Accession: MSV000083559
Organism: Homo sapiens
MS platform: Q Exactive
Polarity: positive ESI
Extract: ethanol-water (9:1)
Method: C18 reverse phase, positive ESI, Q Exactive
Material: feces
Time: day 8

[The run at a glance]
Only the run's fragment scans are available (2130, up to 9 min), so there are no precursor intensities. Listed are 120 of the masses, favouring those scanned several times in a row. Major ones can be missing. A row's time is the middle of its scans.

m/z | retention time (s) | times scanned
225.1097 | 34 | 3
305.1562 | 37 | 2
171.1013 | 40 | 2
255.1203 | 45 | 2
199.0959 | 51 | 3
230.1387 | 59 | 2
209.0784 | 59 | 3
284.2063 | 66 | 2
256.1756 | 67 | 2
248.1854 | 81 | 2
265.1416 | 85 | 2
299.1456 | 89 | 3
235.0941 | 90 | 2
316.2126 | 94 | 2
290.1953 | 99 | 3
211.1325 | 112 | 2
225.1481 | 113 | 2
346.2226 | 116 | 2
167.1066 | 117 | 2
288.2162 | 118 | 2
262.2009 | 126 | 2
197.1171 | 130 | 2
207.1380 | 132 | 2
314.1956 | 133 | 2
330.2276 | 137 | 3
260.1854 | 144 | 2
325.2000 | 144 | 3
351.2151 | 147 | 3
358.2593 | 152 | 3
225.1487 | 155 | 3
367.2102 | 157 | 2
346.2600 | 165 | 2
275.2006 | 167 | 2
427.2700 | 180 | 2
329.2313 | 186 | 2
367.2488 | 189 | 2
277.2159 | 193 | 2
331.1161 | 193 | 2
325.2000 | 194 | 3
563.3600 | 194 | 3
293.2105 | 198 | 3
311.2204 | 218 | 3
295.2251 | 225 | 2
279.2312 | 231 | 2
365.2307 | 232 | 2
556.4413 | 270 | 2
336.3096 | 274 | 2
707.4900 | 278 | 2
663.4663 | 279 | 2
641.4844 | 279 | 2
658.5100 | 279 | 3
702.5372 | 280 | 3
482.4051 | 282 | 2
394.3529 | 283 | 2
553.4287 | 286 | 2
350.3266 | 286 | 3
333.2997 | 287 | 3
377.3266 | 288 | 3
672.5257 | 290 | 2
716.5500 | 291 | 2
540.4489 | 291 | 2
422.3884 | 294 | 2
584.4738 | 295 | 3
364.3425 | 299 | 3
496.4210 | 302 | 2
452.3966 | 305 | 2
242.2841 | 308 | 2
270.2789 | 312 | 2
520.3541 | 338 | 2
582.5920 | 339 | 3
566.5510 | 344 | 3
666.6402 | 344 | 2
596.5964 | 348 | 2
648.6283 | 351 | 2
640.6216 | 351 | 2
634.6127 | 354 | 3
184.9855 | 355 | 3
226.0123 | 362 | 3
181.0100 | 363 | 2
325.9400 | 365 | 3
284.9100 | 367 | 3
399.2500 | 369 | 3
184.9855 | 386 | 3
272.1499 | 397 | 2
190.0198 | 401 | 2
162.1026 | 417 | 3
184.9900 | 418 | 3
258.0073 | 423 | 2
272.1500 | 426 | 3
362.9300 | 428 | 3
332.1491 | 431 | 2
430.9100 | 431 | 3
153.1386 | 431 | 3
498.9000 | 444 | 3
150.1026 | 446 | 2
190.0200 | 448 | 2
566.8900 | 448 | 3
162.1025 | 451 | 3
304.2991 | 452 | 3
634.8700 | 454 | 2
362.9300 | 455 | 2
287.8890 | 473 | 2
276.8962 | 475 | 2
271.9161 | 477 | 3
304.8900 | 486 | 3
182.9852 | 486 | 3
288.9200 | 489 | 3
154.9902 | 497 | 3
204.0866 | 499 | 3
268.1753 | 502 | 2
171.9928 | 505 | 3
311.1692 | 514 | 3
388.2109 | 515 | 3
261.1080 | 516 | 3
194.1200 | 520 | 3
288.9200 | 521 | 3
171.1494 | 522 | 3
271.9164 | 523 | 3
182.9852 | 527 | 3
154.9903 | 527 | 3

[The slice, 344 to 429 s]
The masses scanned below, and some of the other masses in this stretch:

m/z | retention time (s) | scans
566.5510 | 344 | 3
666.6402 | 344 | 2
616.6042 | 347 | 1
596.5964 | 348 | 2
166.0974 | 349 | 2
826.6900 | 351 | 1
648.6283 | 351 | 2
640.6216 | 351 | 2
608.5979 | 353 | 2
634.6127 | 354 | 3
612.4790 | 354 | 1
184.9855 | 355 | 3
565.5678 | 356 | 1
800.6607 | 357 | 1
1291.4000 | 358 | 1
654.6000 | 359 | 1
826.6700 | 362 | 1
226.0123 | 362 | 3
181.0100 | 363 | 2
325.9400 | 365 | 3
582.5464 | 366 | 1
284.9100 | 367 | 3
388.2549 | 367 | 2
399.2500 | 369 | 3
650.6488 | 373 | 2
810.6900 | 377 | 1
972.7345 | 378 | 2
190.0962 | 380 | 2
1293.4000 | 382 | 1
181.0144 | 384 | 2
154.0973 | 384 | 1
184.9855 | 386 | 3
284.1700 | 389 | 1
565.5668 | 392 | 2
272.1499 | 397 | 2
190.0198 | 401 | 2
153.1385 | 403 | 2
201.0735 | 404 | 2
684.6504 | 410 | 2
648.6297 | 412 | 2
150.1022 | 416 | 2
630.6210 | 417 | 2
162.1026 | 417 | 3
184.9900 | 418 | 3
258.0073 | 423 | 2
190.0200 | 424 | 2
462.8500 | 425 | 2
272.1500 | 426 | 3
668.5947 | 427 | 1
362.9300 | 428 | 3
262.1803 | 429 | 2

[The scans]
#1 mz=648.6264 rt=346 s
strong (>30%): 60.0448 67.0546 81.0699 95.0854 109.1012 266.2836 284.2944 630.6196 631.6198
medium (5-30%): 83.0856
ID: The ion is C42H82NO3+. Class: Sphingolipids.
Peak assignments: 60.0448 C2H6NO+; 67.0546 C5H7+; 81.0699 C6H9+; 83.0856 C6H11+; 95.0854 C7H11+; 109.1012 C8H13+; 266.2836 C18H36N+; 284.2944 C18H38NO+; 630.6196 C42H80NO2+ loss of H2O

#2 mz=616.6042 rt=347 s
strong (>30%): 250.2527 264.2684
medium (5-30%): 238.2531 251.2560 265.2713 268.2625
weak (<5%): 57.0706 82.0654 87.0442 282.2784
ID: Level 3: Cer 41:2;O2 | C41H79NO3 | [M+H-H2O]+.
Peak assignments: 57.0706 C4H9+; 82.0654 C5H8N+; 87.0442 C4H7O2+; 238.2531 C16H32N+; 250.2527 C17H32N+; 264.2684 C18H34N+; 268.2625 C17H34NO+; 282.2784 C18H36NO+

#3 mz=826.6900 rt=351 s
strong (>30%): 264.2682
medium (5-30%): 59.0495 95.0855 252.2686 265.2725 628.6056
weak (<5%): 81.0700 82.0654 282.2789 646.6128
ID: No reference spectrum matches. Formula: undetermined. Small ions: 95.0855 C7H11+, 59.0495 C3H7O+.

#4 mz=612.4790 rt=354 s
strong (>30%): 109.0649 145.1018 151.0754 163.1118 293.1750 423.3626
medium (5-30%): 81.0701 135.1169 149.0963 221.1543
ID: Tentative composition C35H66NO7+. A better scan would help confirm this.
Peak assignments: 81.0701 C6H9+; 109.0649 C7H9O+; 135.1169 C10H15+; 145.1018 C11H13+; 149.0963 C10H13O+; 151.0754 C9H11O2+; 163.1118 C11H15O+; 221.1543 C14H21O2+; 293.1750 C17H25O4+

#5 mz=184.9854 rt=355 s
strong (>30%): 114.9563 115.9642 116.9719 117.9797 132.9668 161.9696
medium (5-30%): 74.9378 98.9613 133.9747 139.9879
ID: Reads as inorganic or metal-containing ion.

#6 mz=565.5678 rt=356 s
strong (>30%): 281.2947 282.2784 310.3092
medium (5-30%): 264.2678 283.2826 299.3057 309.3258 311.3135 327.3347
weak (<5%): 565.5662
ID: [M+H]+ of C36H72N2O2; probably N-[2-(hexadecanoylamino)ethyl]octadecanamide, CCCCCCCCCCCCCCCCCC(=O)NCCNC(=O)CCCCCCCCCCCCCCC or a near isomer.
Peak assignments: 264.2678 C18H34N+; 281.2947 C18H37N2+; 282.2784 C18H36NO+; 299.3057 C18H39N2O+; 309.3258 C20H41N2+; 310.3092 C20H40NO+; 565.5662 C36H73N2O2+ (precursor)

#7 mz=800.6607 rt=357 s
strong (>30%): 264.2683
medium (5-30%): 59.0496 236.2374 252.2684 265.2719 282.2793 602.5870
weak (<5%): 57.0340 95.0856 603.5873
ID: Tentative composition C46H90NO9+.
Peak assignments: 57.0340 C3H5O+; 59.0496 C3H7O+; 95.0856 C7H11+; 236.2374 C16H30N+; 252.2684 C17H34N+; 264.2683 C18H34N+; 282.2793 C18H36NO+; 602.5870 C40H76NO2+ loss of C6H14O7

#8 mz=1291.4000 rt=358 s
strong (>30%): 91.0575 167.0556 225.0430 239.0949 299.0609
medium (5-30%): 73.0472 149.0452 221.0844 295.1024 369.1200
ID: Reads as siloxane background ion.

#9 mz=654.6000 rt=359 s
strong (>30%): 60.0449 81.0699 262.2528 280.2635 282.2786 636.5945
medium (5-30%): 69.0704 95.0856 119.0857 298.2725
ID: A weak lead: Cer 40:1;O4, C40H79NO5, [M+H]+.
Peak assignments: 60.0449 C2H6NO+; 69.0704 C5H9+; 81.0699 C6H9+; 95.0856 C7H11+; 119.0857 C9H11+; 262.2528 C18H32N+; 280.2635 C18H34NO+; 282.2786 C18H36NO+; 298.2725 C18H36NO2+; 636.5945 C40H78NO4+ loss of H2O

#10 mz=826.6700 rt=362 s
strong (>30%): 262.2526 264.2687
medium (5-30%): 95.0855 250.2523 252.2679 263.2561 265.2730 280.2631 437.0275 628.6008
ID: Ion C48H92NO9+, likely [M+H]+ of C48H91NO9; structure open. Class: Sphingolipids.
Peak assignments: 95.0855 C7H11+; 250.2523 C17H32N+; 252.2679 C17H34N+; 262.2526 C18H32N+; 264.2687 C18H34N+; 280.2631 C18H34NO+; 628.6008 C42H78NO2+ loss of C6H14O7

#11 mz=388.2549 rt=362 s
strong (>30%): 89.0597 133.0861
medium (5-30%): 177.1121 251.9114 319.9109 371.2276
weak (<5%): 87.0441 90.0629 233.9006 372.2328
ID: [M+NH4]+ of C16H34O9, probably Octaethylene glycol, OCCOCCOCCOCCOCCOCCOCCOCCO. Class: Organooxygen compounds.
Possible structures for C16H34O9 [M+NH4]+ (probability): Octaethylene glycol, OCCOCCOCCOCCOCCOCCOCCOCCO (0.88); none of these (0.12)
Peak assignments: 89.0597 C4H9O2+; 133.0861 C6H13O3+; 177.1121 C8H17O4+; 371.2276 C16H35O9+ loss of NH3

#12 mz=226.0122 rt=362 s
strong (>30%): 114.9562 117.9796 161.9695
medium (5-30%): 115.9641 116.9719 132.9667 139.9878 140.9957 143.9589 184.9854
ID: Reads as inorganic or metal-containing ion.

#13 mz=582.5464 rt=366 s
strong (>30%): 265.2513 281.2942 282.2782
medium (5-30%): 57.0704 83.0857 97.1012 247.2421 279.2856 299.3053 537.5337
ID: The ion is C36H72NO4+.
Peak assignments: 57.0704 C4H9+; 83.0857 C6H11+; 97.1012 C7H13+; 247.2421 C18H31+; 265.2513 C18H33O+; 282.2782 C18H36NO+

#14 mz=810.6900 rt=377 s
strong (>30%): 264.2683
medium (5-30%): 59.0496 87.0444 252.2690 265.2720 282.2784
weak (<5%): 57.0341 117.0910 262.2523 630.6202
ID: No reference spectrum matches. Formula: undetermined. Small ions: 87.0444 C4H7O2+, 59.0496 C3H7O+.

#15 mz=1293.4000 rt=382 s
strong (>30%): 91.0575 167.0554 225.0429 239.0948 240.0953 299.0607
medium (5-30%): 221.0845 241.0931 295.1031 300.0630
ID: Reads as siloxane background ion.

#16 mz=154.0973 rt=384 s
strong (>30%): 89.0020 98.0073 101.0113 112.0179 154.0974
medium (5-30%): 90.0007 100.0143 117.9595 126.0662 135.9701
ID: Ion C7H12N3O+, likely [M+H]+ of C7H11N3O; structure open. Much of the strong signal is not assigned to this ion.

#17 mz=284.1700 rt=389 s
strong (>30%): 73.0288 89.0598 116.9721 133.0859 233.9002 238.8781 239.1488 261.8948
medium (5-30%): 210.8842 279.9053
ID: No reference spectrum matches. Formula: undetermined. Precursor loses CH3NO to 239.1488. Small ions: 89.0598 C4H9O2+, 73.0288 C3H5O2+. Possible markers: 89.0598 (polyethylene glycol unit).

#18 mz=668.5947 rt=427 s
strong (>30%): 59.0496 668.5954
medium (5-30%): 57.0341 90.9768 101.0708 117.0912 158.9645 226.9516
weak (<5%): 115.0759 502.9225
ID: [M+Na]+ of Cer 42:3;O2, C42H79NO3. This ion alone may not settle the call.
Peak assignments: 57.0341 C3H5O+; 59.0496 C3H7O+; 115.0759 C6H11O2+; 117.0912 C6H13O2+; 668.5954 C42H79NNaO3+ (precursor)

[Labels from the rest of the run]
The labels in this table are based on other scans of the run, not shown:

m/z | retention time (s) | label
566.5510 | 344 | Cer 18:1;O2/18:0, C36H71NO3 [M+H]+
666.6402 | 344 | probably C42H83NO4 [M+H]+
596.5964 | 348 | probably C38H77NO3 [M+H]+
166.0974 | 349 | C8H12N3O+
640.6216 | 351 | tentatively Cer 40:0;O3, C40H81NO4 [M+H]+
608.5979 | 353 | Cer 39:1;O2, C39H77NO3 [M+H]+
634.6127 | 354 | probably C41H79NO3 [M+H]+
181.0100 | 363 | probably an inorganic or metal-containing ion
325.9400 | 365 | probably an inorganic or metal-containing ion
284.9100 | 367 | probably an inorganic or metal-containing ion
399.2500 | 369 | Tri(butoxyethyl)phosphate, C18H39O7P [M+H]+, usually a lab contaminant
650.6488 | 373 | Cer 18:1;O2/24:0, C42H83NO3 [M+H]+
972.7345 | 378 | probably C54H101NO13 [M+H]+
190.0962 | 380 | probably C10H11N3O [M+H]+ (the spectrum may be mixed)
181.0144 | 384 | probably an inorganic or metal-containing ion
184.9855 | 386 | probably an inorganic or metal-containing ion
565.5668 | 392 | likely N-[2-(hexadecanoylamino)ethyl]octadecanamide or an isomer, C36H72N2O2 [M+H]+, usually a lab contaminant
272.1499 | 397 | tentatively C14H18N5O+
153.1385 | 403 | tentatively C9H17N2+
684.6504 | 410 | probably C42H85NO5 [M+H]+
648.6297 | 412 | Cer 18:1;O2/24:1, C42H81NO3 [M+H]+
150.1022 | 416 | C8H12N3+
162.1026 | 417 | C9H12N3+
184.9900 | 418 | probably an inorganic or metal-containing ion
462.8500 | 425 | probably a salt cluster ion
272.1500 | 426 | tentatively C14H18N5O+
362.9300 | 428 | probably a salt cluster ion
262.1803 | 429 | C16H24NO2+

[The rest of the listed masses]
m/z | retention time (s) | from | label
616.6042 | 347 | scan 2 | Cer 41:2;O2, C41H79NO3 [M+H-H2O]+
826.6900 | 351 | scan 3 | unlabelled
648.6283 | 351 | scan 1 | C42H82NO3+
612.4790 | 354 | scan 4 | tentatively C35H66NO7+
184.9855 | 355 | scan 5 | probably an inorganic or metal-containing ion
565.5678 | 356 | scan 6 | likely N-[2-(hexadecanoylamino)ethyl]octadecanamide or an isomer, C36H72N2O2 [M+H]+, usually a lab contaminant
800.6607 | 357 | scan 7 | tentatively C46H90NO9+
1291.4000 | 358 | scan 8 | probably a siloxane background ion
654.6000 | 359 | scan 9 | tentatively Cer 40:1;O4, C40H79NO5 [M+H]+
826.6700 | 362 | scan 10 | probably C48H91NO9 [M+H]+
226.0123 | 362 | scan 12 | probably an inorganic or metal-containing ion
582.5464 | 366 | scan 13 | C36H72NO4+
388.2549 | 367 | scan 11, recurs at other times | likely Octaethylene glycol, C16H34O9 [M+NH4]+, usually a lab contaminant (perhaps background, or a peak's tail)
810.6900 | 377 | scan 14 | unlabelled
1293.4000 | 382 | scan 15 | probably a siloxane background ion
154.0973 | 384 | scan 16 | probably C7H11N3O [M+H]+ (the spectrum may be mixed)
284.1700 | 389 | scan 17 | unlabelled
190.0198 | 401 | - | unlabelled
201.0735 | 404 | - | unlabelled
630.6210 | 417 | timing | probably [M+H-H2O]+ of the molecule that gives 648.6297 (Cer 18:1;O2/24:1)
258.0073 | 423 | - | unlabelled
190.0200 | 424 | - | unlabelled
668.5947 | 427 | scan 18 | likely Cer 42:3;O2, C42H79NO3 [M+Na]+

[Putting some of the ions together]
- At 412 s, 2 masses probably come from one molecule, Cer 18:1;O2/24:1 (C42H81NO3): 648.6297 [M+H]+ and 630.6210 [M+H-H2O]+.